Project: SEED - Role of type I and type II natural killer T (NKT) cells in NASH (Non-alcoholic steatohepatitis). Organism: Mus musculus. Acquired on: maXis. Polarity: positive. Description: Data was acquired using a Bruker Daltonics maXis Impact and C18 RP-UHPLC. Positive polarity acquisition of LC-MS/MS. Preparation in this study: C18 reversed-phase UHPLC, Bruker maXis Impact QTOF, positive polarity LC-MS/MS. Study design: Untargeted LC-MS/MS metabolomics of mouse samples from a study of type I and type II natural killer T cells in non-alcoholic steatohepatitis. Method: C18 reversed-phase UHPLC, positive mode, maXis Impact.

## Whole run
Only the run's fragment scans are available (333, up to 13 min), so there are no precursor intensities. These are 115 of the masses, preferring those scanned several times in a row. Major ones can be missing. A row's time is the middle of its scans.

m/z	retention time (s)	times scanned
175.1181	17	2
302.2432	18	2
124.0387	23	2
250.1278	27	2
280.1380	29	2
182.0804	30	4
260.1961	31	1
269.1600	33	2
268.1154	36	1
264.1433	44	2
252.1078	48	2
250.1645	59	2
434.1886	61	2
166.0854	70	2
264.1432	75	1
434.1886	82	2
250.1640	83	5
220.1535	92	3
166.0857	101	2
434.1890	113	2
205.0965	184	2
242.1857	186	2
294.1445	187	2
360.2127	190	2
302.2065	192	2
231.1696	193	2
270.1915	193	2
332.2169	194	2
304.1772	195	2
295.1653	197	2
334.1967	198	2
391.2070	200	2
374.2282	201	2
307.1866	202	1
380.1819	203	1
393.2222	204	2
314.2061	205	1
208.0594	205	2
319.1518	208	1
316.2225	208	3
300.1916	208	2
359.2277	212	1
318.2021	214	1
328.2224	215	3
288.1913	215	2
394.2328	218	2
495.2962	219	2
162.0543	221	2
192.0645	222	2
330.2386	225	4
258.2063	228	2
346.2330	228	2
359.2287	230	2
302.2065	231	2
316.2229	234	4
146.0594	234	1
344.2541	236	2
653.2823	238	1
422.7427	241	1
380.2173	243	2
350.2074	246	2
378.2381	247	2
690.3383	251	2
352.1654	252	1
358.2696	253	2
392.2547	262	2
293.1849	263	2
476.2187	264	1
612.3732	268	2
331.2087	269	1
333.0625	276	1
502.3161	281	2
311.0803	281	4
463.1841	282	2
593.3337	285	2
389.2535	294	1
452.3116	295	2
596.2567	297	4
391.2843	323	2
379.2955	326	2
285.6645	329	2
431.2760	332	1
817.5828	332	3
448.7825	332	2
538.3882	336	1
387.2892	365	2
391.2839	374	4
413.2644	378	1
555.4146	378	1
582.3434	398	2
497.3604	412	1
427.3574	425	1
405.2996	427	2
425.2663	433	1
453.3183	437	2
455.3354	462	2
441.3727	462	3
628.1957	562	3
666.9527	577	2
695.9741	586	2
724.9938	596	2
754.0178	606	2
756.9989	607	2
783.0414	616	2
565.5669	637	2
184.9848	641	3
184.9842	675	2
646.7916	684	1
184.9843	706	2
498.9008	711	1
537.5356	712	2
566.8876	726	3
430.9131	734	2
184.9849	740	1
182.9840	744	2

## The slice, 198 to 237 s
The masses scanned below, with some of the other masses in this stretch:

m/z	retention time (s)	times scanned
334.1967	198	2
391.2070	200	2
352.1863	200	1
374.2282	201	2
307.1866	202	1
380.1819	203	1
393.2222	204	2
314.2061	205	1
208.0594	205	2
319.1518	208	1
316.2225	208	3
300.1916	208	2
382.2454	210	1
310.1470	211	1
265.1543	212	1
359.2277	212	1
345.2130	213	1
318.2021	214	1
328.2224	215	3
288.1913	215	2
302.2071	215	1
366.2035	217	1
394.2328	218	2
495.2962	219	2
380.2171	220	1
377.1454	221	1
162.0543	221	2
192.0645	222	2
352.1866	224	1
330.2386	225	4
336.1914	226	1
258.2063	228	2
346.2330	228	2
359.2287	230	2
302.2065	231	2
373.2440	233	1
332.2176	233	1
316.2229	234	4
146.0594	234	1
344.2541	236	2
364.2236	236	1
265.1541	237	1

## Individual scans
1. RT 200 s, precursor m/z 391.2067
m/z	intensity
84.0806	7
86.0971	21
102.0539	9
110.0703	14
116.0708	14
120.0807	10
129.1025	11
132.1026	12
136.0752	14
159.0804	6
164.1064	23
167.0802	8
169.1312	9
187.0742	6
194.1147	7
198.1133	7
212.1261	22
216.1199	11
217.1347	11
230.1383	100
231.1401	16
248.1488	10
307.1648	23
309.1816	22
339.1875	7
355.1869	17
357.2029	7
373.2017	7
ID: Likely formula C17H30N2O8 ([M+H]+, ion C17H31N2O8+). This scan alone may not settle the call.
Candidates for C17H30N2O8 [M+H]+, with the chance of each: CC(C)CC(NCC(=O)C(O)C(O)C(O)CO)C(=O)N1CCCC1C(=O)O (in silico): 13%; not listed: 87%
Fragment ions: 84.0806: C5H10N+; 86.0971: C5H12N+; 102.0539: C4H8NO2+; 116.0708: C5H10NO2+; 129.1025: C6H13N2O+; 136.0752: C8H10NO+; 159.0804: C11H11O+; 164.1064: C10H14NO+; 167.0802: C8H11N2O2+; 187.0742: C12H11O2+; 212.1261: C11H18NO3+; 230.1383: C11H20NO4+; 248.1488: C11H22NO5+; 307.1648: C16H23N2O4+; 309.1816: C16H25N2O4+; 355.1869: C17H27N2O6+

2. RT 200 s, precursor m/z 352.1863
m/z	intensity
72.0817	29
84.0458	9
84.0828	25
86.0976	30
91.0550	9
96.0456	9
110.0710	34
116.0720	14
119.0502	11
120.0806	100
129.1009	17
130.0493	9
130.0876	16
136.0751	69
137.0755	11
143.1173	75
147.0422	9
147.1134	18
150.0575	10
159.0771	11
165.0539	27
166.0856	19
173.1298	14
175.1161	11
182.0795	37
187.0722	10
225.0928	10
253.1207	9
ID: Ion formula probably C17H26N3O5+.
Candidates for C17H25N3O5 [M+H]+, with the chance of each: Gly-Leu-Tyr, CC(C)CC(NC(=O)CN)C(=O)NC(Cc1ccc(O)cc1)C(=O)O: 15%; Val-Ala-Tyr, CC(NC(=O)C(N)C(C)C)C(=O)NC(Cc1ccc(O)cc1)C(=O)O: 4%; not listed: 81%
Fragment ions: 110.0710: C5H8N3+; 129.1009: C6H13N2O+; 130.0493: C5H8NO3+; 136.0751: C8H10NO+; 143.1173: C7H15N2O+; 165.0539: C9H9O3+; 166.0856: C9H12NO2+; 182.0795: C9H12NO3+

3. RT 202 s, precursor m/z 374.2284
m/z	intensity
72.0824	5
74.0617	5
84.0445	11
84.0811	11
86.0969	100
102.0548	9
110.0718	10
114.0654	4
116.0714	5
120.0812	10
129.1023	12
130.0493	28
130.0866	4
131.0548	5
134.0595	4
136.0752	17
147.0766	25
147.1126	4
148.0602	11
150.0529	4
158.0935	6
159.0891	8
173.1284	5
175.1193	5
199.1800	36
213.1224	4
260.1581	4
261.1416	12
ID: [M+H]+ of C17H31N3O6; a weak lead is Leu-Ile-Glu, CCC(C)C(NC(=O)C(N)CC(C)C)C(=O)NC(CCC(=O)O)C(=O)O or something close to it.
Fragment ions: 84.0445: C4H6NO+; 84.0811: C5H10N+; 86.0969: C5H12N+; 102.0548: C4H8NO2+; 110.0718: C5H8N3+; 114.0654: C4H8N3O+; 129.1023: C6H13N2O+; 130.0493: C5H8NO3+; 136.0752: C8H10NO+; 147.0766: C5H11N2O3+; 148.0602: C5H10NO4+; 173.1284: C8H17N2O2+; 199.1800: C11H23N2O+; 213.1224: C10H17N2O3+; 260.1581: C11H22N3O4+

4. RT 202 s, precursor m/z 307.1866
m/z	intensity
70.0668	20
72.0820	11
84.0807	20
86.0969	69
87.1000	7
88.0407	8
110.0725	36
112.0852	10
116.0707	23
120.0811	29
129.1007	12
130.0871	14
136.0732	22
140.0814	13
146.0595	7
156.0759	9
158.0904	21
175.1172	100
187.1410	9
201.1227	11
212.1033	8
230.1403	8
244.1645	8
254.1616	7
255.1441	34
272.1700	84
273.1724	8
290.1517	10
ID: Small ions: 156.0759 C6H10N3O2+, 116.0707 C5H10NO2+, 86.0969 C5H12N+, 84.0807 C5H10N+.

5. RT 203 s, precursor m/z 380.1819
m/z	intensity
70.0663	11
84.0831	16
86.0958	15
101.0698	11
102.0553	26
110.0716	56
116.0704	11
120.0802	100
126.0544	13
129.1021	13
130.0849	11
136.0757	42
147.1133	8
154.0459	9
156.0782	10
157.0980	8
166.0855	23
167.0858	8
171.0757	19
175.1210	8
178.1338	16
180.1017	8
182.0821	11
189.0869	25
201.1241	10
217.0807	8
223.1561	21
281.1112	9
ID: Likely formula C18H25N3O6 ([M+H]+, ion C18H26N3O6+).
Candidates for C18H25N3O6 [M+H]+, with the chance of each: Val-Phe-Asp, CC(C)C(N)C(=O)NC(Cc1ccccc1)C(=O)NC(CC(=O)O)C(=O)O: 20%; not listed: 80%
Fragment ions: 86.0958: C5H12N+; 101.0698: C4H9N2O+; 102.0553: C4H8NO2+; 110.0716: C5H8N3+; 116.0704: C5H10NO2+; 126.0544: C6H8NO2+; 129.1021: C6H13N2O+; 130.0849: C6H12NO2+; 136.0757: C8H10NO+; 147.1133: C6H15N2O2+; 166.0855: C9H12NO2+; 171.0757: C7H11N2O3+; 178.1338: C10H16N3+; 180.1017: C10H14NO2+; 182.0821: C12H10N2+•; 189.0869: C7H13N2O4+; 217.0807: C8H13N2O5+; 223.1561: C13H21NO2+•; 281.1112: C13H17N2O5+

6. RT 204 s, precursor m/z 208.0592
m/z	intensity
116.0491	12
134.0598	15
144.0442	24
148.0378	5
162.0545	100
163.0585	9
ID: Likely formula C10H9NO4 ([M+H]+, ion C10H10NO4+). Class: Indoles and derivatives.
Candidates for C10H9NO4 [M+H]+, with the chance of each: 2-(7-hydroxy-2-oxo-1,3-dihydroindol-3-yl)acetic acid, O=C(O)CC1C(=O)Nc2c(O)cccc21: 14%; 2-(6-hydroxy-2-oxo-1,3-dihydroindol-3-yl)acetic acid, O=C(O)CC1C(=O)Nc2cc(O)ccc21: 5%; 2-(5-hydroxy-2-oxo-1,3-dihydroindol-3-yl)acetic acid, O=C(O)CC1C(=O)Nc2ccc(O)cc21 (in silico): 3%; not listed: 78%
Fragment ions: 116.0491: C8H6N+; 134.0598: C8H8NO+; 144.0442: C9H6NO+; 148.0378: C8H6NO2+; 162.0545: C9H8NO2+

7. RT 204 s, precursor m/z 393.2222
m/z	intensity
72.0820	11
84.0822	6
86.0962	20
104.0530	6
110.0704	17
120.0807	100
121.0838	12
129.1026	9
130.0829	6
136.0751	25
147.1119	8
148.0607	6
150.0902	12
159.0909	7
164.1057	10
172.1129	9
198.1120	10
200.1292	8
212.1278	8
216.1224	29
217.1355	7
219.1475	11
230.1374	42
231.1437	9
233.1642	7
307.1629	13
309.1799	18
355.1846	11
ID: Small ions: 159.0909 C10H11N2+, 147.1119 C6H15N2O2+, 129.1026 C6H13N2O+, 110.0704 C5H8N3+, 86.0962 C5H12N+. Formula candidates: C17H33N2O8+ 0.20.

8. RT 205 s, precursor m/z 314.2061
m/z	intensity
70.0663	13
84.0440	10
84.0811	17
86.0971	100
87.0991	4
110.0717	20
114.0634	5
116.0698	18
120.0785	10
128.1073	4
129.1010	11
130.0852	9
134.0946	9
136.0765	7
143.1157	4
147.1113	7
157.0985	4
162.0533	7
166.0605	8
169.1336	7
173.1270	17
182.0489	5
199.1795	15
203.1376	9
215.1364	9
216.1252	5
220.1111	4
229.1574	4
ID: Ion formula probably C15H28N3O4+. This ion alone may not settle the call.
Fragment ions: 84.0440: C4H6NO+; 84.0811: C5H10N+; 86.0971: C5H12N+; 110.0717: C5H8N3+; 116.0698: C5H10NO2+; 128.1073: C7H14NO+; 129.1010: C6H13N2O+; 130.0852: C6H12NO2+; 147.1113: C6H15N2O2+; 166.0605: C7H8N3O2+; 169.1336: C9H17N2O+; 173.1270: C8H17N2O2+; 199.1795: C11H23N2O+; 203.1376: C9H19N2O3+

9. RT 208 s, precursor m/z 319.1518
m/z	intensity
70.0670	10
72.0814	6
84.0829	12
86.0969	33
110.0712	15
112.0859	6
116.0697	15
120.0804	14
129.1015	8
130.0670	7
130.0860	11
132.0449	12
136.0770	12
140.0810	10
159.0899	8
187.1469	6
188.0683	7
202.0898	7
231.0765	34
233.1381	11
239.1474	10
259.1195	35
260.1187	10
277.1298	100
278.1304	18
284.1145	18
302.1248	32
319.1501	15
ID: Ion formula probably C14H19N6O3+. This scan alone may not settle the call.
Fragment ions: 72.0814: C4H10N+; 86.0969: C5H12N+; 110.0712: C5H8N3+; 112.0859: C5H10N3+; 116.0697: C5H10NO2+; 129.1015: C6H13N2O+; 130.0860: C6H12NO2+; 132.0449: C8H6NO+; 140.0810: C6H10N3O+; 231.0765: C12H11N2O3+; 233.1381: C12H17N4O+; 259.1195: C13H15N4O2+; 277.1298: C13H17N4O3+; 284.1145: C14H14N5O2+; 302.1248: C14H16N5O3+; 319.1501: C14H19N6O3+ (precursor)

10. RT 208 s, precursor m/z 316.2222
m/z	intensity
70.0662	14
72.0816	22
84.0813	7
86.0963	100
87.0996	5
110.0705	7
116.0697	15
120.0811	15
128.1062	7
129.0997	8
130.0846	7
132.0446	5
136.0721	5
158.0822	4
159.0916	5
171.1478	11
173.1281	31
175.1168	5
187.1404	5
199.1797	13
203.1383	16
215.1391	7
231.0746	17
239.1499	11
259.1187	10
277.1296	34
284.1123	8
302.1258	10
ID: Ion formula probably C15H30N3O4+.
Fragment ions: 72.0816: C4H10N+; 84.0813: C5H10N+; 86.0963: C5H12N+; 110.0705: C5H8N3+; 116.0697: C5H10NO2+; 128.1062: C7H14NO+; 132.0446: C8H6NO+; 136.0721: C3H10N3O3+; 159.0916: C10H11N2+; 171.1478: C9H19N2O+; 173.1281: C8H17N2O2+; 199.1797: C11H23N2O+; 203.1383: C9H19N2O3+; 215.1391: C10H19N2O3+; 239.1499: C13H21NO3+•

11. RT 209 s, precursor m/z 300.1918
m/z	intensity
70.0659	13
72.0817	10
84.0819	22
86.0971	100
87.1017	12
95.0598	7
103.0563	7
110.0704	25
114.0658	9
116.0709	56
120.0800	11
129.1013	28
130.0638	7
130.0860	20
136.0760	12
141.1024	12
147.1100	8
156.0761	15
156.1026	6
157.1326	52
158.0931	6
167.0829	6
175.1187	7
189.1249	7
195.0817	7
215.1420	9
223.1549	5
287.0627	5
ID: Likely formula C14H25N3O4 ([M+H]+, ion C14H26N3O4+).
Fragment ions: 86.0971: C5H12N+; 95.0598: C5H7N2+; 110.0704: C5H8N3+; 114.0658: C4H8N3O+; 116.0709: C5H10NO2+; 129.1013: C6H13N2O+; 130.0638: C9H8N+; 130.0860: C6H12NO2+; 136.0760: C8H10NO+; 141.1024: C7H13N2O+; 156.0761: C6H10N3O2+; 157.1326: C8H17N2O+

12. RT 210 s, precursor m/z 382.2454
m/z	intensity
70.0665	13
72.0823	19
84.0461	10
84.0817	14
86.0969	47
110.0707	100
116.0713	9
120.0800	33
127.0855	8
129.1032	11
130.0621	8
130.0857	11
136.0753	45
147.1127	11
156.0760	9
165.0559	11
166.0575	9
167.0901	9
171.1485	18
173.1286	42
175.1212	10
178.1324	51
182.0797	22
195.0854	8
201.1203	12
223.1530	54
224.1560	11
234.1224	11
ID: [M+H]+ of C18H31N5O4; a weak lead is CCC(C)C(NC(=O)C(Cc1cnc[nH]1)NC(=O)C(N)CC(C)C)C(=O)O or something close to it. Class: Polypeptides.
Fragment ions: 86.0969: C5H12N+; 110.0707: C5H8N3+; 127.0855: C6H11N2O+; 130.0857: C6H12NO2+; 136.0753: C8H10NO+; 147.1127: C6H15N2O2+; 156.0760: C6H10N3O2+; 165.0559: C12H7N+•; 171.1485: C9H19N2O+; 173.1286: C8H17N2O2+; 178.1324: C10H16N3+; 182.0797: C9H12NO3+; 234.1224: C12H16N3O2+

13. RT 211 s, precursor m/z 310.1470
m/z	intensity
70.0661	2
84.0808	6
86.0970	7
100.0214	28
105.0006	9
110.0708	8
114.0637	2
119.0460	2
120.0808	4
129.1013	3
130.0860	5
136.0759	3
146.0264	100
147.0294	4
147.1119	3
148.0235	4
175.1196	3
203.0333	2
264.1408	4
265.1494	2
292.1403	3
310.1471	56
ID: Ion formula probably C16H24NO3S+. This scan alone may not settle the call.
Candidates for C16H23NO3S [M+H]+, with the chance of each: CCC(C)(C)c1ccc(OCC2NC(C(=O)O)CS2)cc1: 21%; Cc1ccc(C(C)(C)C)c(OCC2NC(C(=O)O)CS2)c1: 4%; not listed: 75%
Fragment ions: 84.0808: C5H10N+; 86.0970: C5H12N+; 100.0214: C4H6NS+; 105.0006: C3H5O2S+; 130.0860: C6H12NO2+; 146.0264: C5H8NO2S+; 264.1408: C15H22NOS+; 310.1471: C16H24NO3S+ (precursor)

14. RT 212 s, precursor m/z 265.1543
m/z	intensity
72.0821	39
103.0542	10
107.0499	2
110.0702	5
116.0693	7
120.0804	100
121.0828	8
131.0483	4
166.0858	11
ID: Likely formula C14H20N2O3 ([M+H]+, ion C14H21N2O3+). Class: Carboxylic acids and derivatives.
Candidates for C14H20N2O3 [M+H]+, with the chance of each: Valylphenylalanine, CC(C)C(N)C(=O)NC(Cc1ccccc1)C(=O)O: 10%; not listed: 90%
Fragment ions: 103.0542: C8H7+; 116.0693: C5H10NO2+; 131.0483: C9H7O+; 166.0858: C9H12NO2+

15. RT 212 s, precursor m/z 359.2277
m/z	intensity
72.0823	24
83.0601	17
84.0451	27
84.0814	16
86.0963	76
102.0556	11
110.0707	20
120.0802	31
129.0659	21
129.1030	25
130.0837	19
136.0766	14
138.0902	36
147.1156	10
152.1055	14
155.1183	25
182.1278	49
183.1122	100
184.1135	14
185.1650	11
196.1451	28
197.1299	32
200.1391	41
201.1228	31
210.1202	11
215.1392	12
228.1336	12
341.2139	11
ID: [M+H]+ of C16H30N4O5; a weak lead is Gln-Val-Leu, CC(C)CC(NC(=O)C(NC(=O)C(N)CCC(N)=O)C(C)C)C(=O)O or something close to it.
Candidates for C16H30N4O5 [M+H]+, with the chance of each: Gln-Val-Leu, CC(C)CC(NC(=O)C(NC(=O)C(N)CCC(N)=O)C(C)C)C(=O)O: 28%; Gln-Val-Ile, CCC(C)C(NC(=O)C(NC(=O)C(N)CCC(N)=O)C(C)C)C(=O)O: 8%; not listed: 64%
Fragment ions: 83.0601: C4H7N2+; 84.0451: C4H6NO+; 84.0814: C5H10N+; 86.0963: C5H12N+; 102.0556: C4H8NO2+; 110.0707: C5H8N3+; 129.0659: C5H9N2O2+; 138.0902: C8H12NO+; 147.1156: C11H15+; 155.1183: C8H15N2O+; 182.1278: C9H16N3O+; 183.1122: C9H15N2O2+; 185.1650: C10H21N2O+; 200.1391: C9H18N3O2+; 201.1228: C9H17N2O3+; 215.1392: C10H19N2O3+; 228.1336: C10H18N3O3+

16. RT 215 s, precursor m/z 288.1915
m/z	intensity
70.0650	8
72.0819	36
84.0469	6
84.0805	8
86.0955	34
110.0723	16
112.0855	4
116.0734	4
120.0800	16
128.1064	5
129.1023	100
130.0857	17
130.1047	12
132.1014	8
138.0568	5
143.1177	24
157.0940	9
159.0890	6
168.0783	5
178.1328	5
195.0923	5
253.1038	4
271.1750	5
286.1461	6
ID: Likely formula C13H25N3O4 ([M+H]+, ion C13H26N3O4+).
Candidates for C13H25N3O4 [M+H]+, with the chance of each: Gly-Ile-Val, CCC(C)C(NC(=O)CN)C(=O)NC(C(=O)O)C(C)C: 7%; Gly-Val-Ile, CCC(C)C(NC(=O)C(NC(=O)CN)C(C)C)C(=O)O: 6%; not listed: 87%
Fragment ions: 70.0650: C4H8N+; 84.0805: C5H10N+; 86.0955: C5H12N+; 128.1064: C7H14NO+; 129.1023: C6H13N2O+; 130.0857: C6H12NO2+; 132.1014: C6H14NO2+; 143.1177: C7H15N2O+; 178.1328: C10H16N3+

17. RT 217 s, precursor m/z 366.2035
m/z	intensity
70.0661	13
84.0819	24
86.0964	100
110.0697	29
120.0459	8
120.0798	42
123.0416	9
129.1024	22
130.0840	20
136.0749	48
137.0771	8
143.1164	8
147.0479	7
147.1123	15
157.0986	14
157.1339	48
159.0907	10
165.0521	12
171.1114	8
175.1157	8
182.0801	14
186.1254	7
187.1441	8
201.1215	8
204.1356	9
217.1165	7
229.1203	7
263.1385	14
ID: [M+H]+ of C18H27N3O5; a weak lead is Ala-Leu-Tyr, CC(C)CC(NC(=O)C(C)N)C(=O)NC(Cc1ccc(O)cc1)C(=O)O or something close to it.
Candidates for C18H27N3O5 [M+H]+, with the chance of each: Ala-Leu-Tyr, CC(C)CC(NC(=O)C(C)N)C(=O)NC(Cc1ccc(O)cc1)C(=O)O: 6%; Leu-Ala-Tyr, CC(C)CC(N)C(=O)NC(C)C(=O)NC(Cc1ccc(O)cc1)C(=O)O: 6%; Ile-Ala-Tyr, CCC(C)C(N)C(=O)NC(C)C(=O)NC(Cc1ccc(O)cc1)C(=O)O: 5%; Ala-Ile-Tyr, CCC(C)C(NC(=O)C(C)N)C(=O)NC(Cc1ccc(O)cc1)C(=O)O: 4%; not listed: 79%
Fragment ions: 86.0964: C5H12N+; 129.1024: C6H13N2O+; 136.0749: C8H10NO+; 147.1123: C6H15N2O2+; 157.1339: C8H17N2O+; 159.0907: C10H11N2+; 165.0521: C7H7N3O2+•; 171.1114: C8H15N2O2+; 182.0801: C9H12NO3+; 187.1441: C9H19N2O2+; 201.1215: C9H17N2O3+; 217.1165: C9H17N2O4+; 263.1385: C14H19N2O3+

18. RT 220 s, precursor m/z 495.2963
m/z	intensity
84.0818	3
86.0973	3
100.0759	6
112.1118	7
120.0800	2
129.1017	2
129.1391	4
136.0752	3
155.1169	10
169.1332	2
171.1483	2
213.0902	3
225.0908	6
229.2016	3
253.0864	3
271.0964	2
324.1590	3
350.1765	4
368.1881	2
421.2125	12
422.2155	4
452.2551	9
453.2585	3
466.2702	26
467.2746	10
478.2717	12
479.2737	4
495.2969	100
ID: Likely formula C28H38N4O4 ([M+H]+, ion C28H39N4O4+).
Candidates for C28H38N4O4 [M+H]+, with the chance of each: O=C1CC2NCCCNCCCCN(CCCN1)C(=O)CCc1ccc(O)c(c1)Oc1ccc2cc1 (in silico): 14%; O=C1CC2NCCCNCCCCN(CCCN1)C(=O)C(Cc1ccc(O)cc1)c1cc2ccc1O (in silico): 3%; not listed: 83%
Fragment ions: 100.0759: C5H10NO+; 112.1118: C7H14N+; 129.1017: C6H13N2O+; 129.1391: C7H17N2+; 136.0752: C8H10NO+; 155.1169: C8H15N2O+; 169.1332: C9H17N2O+; 171.1483: C9H19N2O+; 213.0902: C14H13O2+; 225.0908: C15H13O2+; 229.2016: C11H25N4O+; 253.0864: C16H13O3+; 324.1590: C20H22NO3+; 350.1765: C25H22N2+•; 421.2125: C25H29N2O4+; 452.2551: C26H34N3O4+; 466.2702: C27H36N3O4+; 495.2969: C28H39N4O4+ (precursor)

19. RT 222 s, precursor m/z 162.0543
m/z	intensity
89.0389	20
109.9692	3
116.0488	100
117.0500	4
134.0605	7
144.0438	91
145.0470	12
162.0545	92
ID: Likely formula C9H7NO2 ([M+H]+, ion C9H8NO2+).
Candidates for C9H7NO2 [M+H]+, with the chance of each: 2,4-Quinolinediol, Oc1cc(O)c2ccccc2n1: 21%; 2,8-Quinolinediol, O=c1ccc2cccc(O)c2[nH]1: 6%; quinoline-2,6-diol, Oc1ccc2nc(O)ccc2c1: 4%; 7-hydroxy-1H-quinolin-2-one, O=c1ccc2ccc(O)cc2[nH]1: 4%; not listed: 65%
Fragment ions: 89.0389: C7H5+; 116.0488: C8H6N+; 134.0605: C8H8NO+; 144.0438: C9H6NO+; 162.0545: C9H8NO2+ (precursor)

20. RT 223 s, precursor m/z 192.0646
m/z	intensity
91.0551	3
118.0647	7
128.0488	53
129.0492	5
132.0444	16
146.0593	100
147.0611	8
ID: [M+H]+ of (2-oxo-2,3-dihydro-1H-indol-3-yl)acetic acid (C10H9NO3); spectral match. O=C(O)CC1C(=O)Nc2ccccc21 The spectrum does not separate it from 2-oxo-1,2,3,4-tetrahydroquinoline-4-carboxylic acid (O=C1CC(C(=O)O)c2ccccc2N1). Belongs to Organoheterocyclic compounds > Indoles and derivatives.
Fragment ions: 118.0647: C8H8N+; 128.0488: C9H6N+; 132.0444: C8H6NO+; 146.0593: C9H8NO+

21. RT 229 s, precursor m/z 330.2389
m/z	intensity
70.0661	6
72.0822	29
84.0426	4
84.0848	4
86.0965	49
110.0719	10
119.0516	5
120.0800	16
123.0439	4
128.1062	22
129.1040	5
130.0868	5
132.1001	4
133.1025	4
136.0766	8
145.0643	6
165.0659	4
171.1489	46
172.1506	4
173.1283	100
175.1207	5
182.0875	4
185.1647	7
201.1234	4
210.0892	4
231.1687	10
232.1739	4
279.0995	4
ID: Likely formula C16H31N3O4 ([M+H]+, ion C16H32N3O4+).
Fragment ions: 86.0965: C5H12N+; 123.0439: C7H7O2+; 128.1062: C7H14NO+; 130.0868: C6H12NO2+; 145.0643: C10H9O+; 171.1489: C9H19N2O+; 173.1283: C8H17N2O2+; 185.1647: C10H21N2O+; 231.1687: C11H23N2O3+

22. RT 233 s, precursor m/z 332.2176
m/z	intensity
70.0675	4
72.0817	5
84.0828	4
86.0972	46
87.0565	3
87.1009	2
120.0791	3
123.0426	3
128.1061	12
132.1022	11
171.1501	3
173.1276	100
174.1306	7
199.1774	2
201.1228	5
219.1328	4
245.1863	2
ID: Likely formula C15H29N3O5 ([M+H]+, ion C15H30N3O5+). Class: Carboxylic acids and derivatives.
Candidates for C15H29N3O5 [M+H]+, with the chance of each: Ser-Ile-Ile, CCC(C)C(NC(=O)C(NC(=O)C(N)CO)C(C)CC)C(=O)O: 16%; Ser-Ile-Leu, CCC(C)C(NC(=O)C(N)CO)C(=O)NC(CC(C)C)C(=O)O: 10%; Ser-Leu-Leu, CC(C)CC(NC(=O)C(CC(C)C)NC(=O)C(N)CO)C(=O)O: 4%; Ser-Leu-Ile, CCC(C)C(NC(=O)C(CC(C)C)NC(=O)C(N)CO)C(=O)O: 4%; not listed: 66%
Fragment ions: 86.0972: C5H12N+; 128.1061: C7H14NO+; 132.1022: C6H14NO2+; 173.1276: C8H17N2O2+; 201.1228: C9H17N2O3+; 219.1328: C9H19N2O4+

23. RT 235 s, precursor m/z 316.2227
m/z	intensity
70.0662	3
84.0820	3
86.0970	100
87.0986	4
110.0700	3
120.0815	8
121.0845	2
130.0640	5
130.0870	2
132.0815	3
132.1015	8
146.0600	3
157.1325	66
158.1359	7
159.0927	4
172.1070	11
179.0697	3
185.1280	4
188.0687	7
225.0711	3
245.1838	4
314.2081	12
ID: Likely formula C15H29N3O4 ([M+H]+, ion C15H30N3O4+).
Fragment ions: 86.0970: C5H12N+; 130.0640: C9H8N+; 132.1015: C6H14NO2+; 157.1325: C8H17N2O+; 172.1070: C7H14N3O2+

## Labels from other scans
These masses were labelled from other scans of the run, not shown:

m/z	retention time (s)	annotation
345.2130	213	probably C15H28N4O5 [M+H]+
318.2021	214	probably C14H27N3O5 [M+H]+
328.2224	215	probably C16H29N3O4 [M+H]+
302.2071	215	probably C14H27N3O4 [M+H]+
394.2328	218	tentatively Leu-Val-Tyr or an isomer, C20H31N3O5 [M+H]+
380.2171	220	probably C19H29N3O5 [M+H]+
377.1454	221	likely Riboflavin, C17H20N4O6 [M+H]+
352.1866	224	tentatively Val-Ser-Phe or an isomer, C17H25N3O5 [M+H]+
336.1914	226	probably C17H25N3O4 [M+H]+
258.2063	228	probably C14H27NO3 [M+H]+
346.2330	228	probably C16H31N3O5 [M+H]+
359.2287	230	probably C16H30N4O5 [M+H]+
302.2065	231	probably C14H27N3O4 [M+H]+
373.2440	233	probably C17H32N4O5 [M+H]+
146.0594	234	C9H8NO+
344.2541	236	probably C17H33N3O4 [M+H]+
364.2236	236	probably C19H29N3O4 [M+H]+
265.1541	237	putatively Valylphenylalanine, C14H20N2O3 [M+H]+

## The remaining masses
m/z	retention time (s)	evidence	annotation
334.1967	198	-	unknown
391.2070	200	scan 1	probably C17H30N2O8 [M+H]+
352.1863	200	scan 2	tentatively C17H26N3O5+
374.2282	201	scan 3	tentatively Leu-Ile-Glu or an isomer, C17H31N3O6 [M+H]+
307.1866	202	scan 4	unknown
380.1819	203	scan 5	probably C18H25N3O6 [M+H]+
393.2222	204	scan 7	unknown
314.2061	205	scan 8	tentatively C15H28N3O4+
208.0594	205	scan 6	probably C10H9NO4 [M+H]+
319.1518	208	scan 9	tentatively C14H19N6O3+
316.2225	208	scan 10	tentatively C15H30N3O4+
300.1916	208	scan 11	probably C14H25N3O4 [M+H]+
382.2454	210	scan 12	tentatively CCC(C)C(NC(=O)C(Cc1cnc[nH]1)NC(=O)C(N)CC(C)C)C(=O)O or an isomer, C18H31N5O4 [M+H]+
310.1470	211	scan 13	tentatively C16H24NO3S+
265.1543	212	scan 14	probably C14H20N2O3 [M+H]+
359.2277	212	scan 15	tentatively Gln-Val-Leu or an isomer, C16H30N4O5 [M+H]+
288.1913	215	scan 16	probably C13H25N3O4 [M+H]+
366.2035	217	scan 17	tentatively Ala-Leu-Tyr or an isomer, C18H27N3O5 [M+H]+
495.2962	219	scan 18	probably C28H38N4O4 [M+H]+
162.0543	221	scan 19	probably C9H7NO2 [M+H]+
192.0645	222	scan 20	putatively (2-oxo-2,3-dihydro-1H-indol-3-yl)acetic acid or an isomer, C10H9NO3 [M+H]+
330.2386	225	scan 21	probably C16H31N3O4 [M+H]+
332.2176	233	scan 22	probably C15H29N3O5 [M+H]+
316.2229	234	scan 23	probably C15H29N3O4 [M+H]+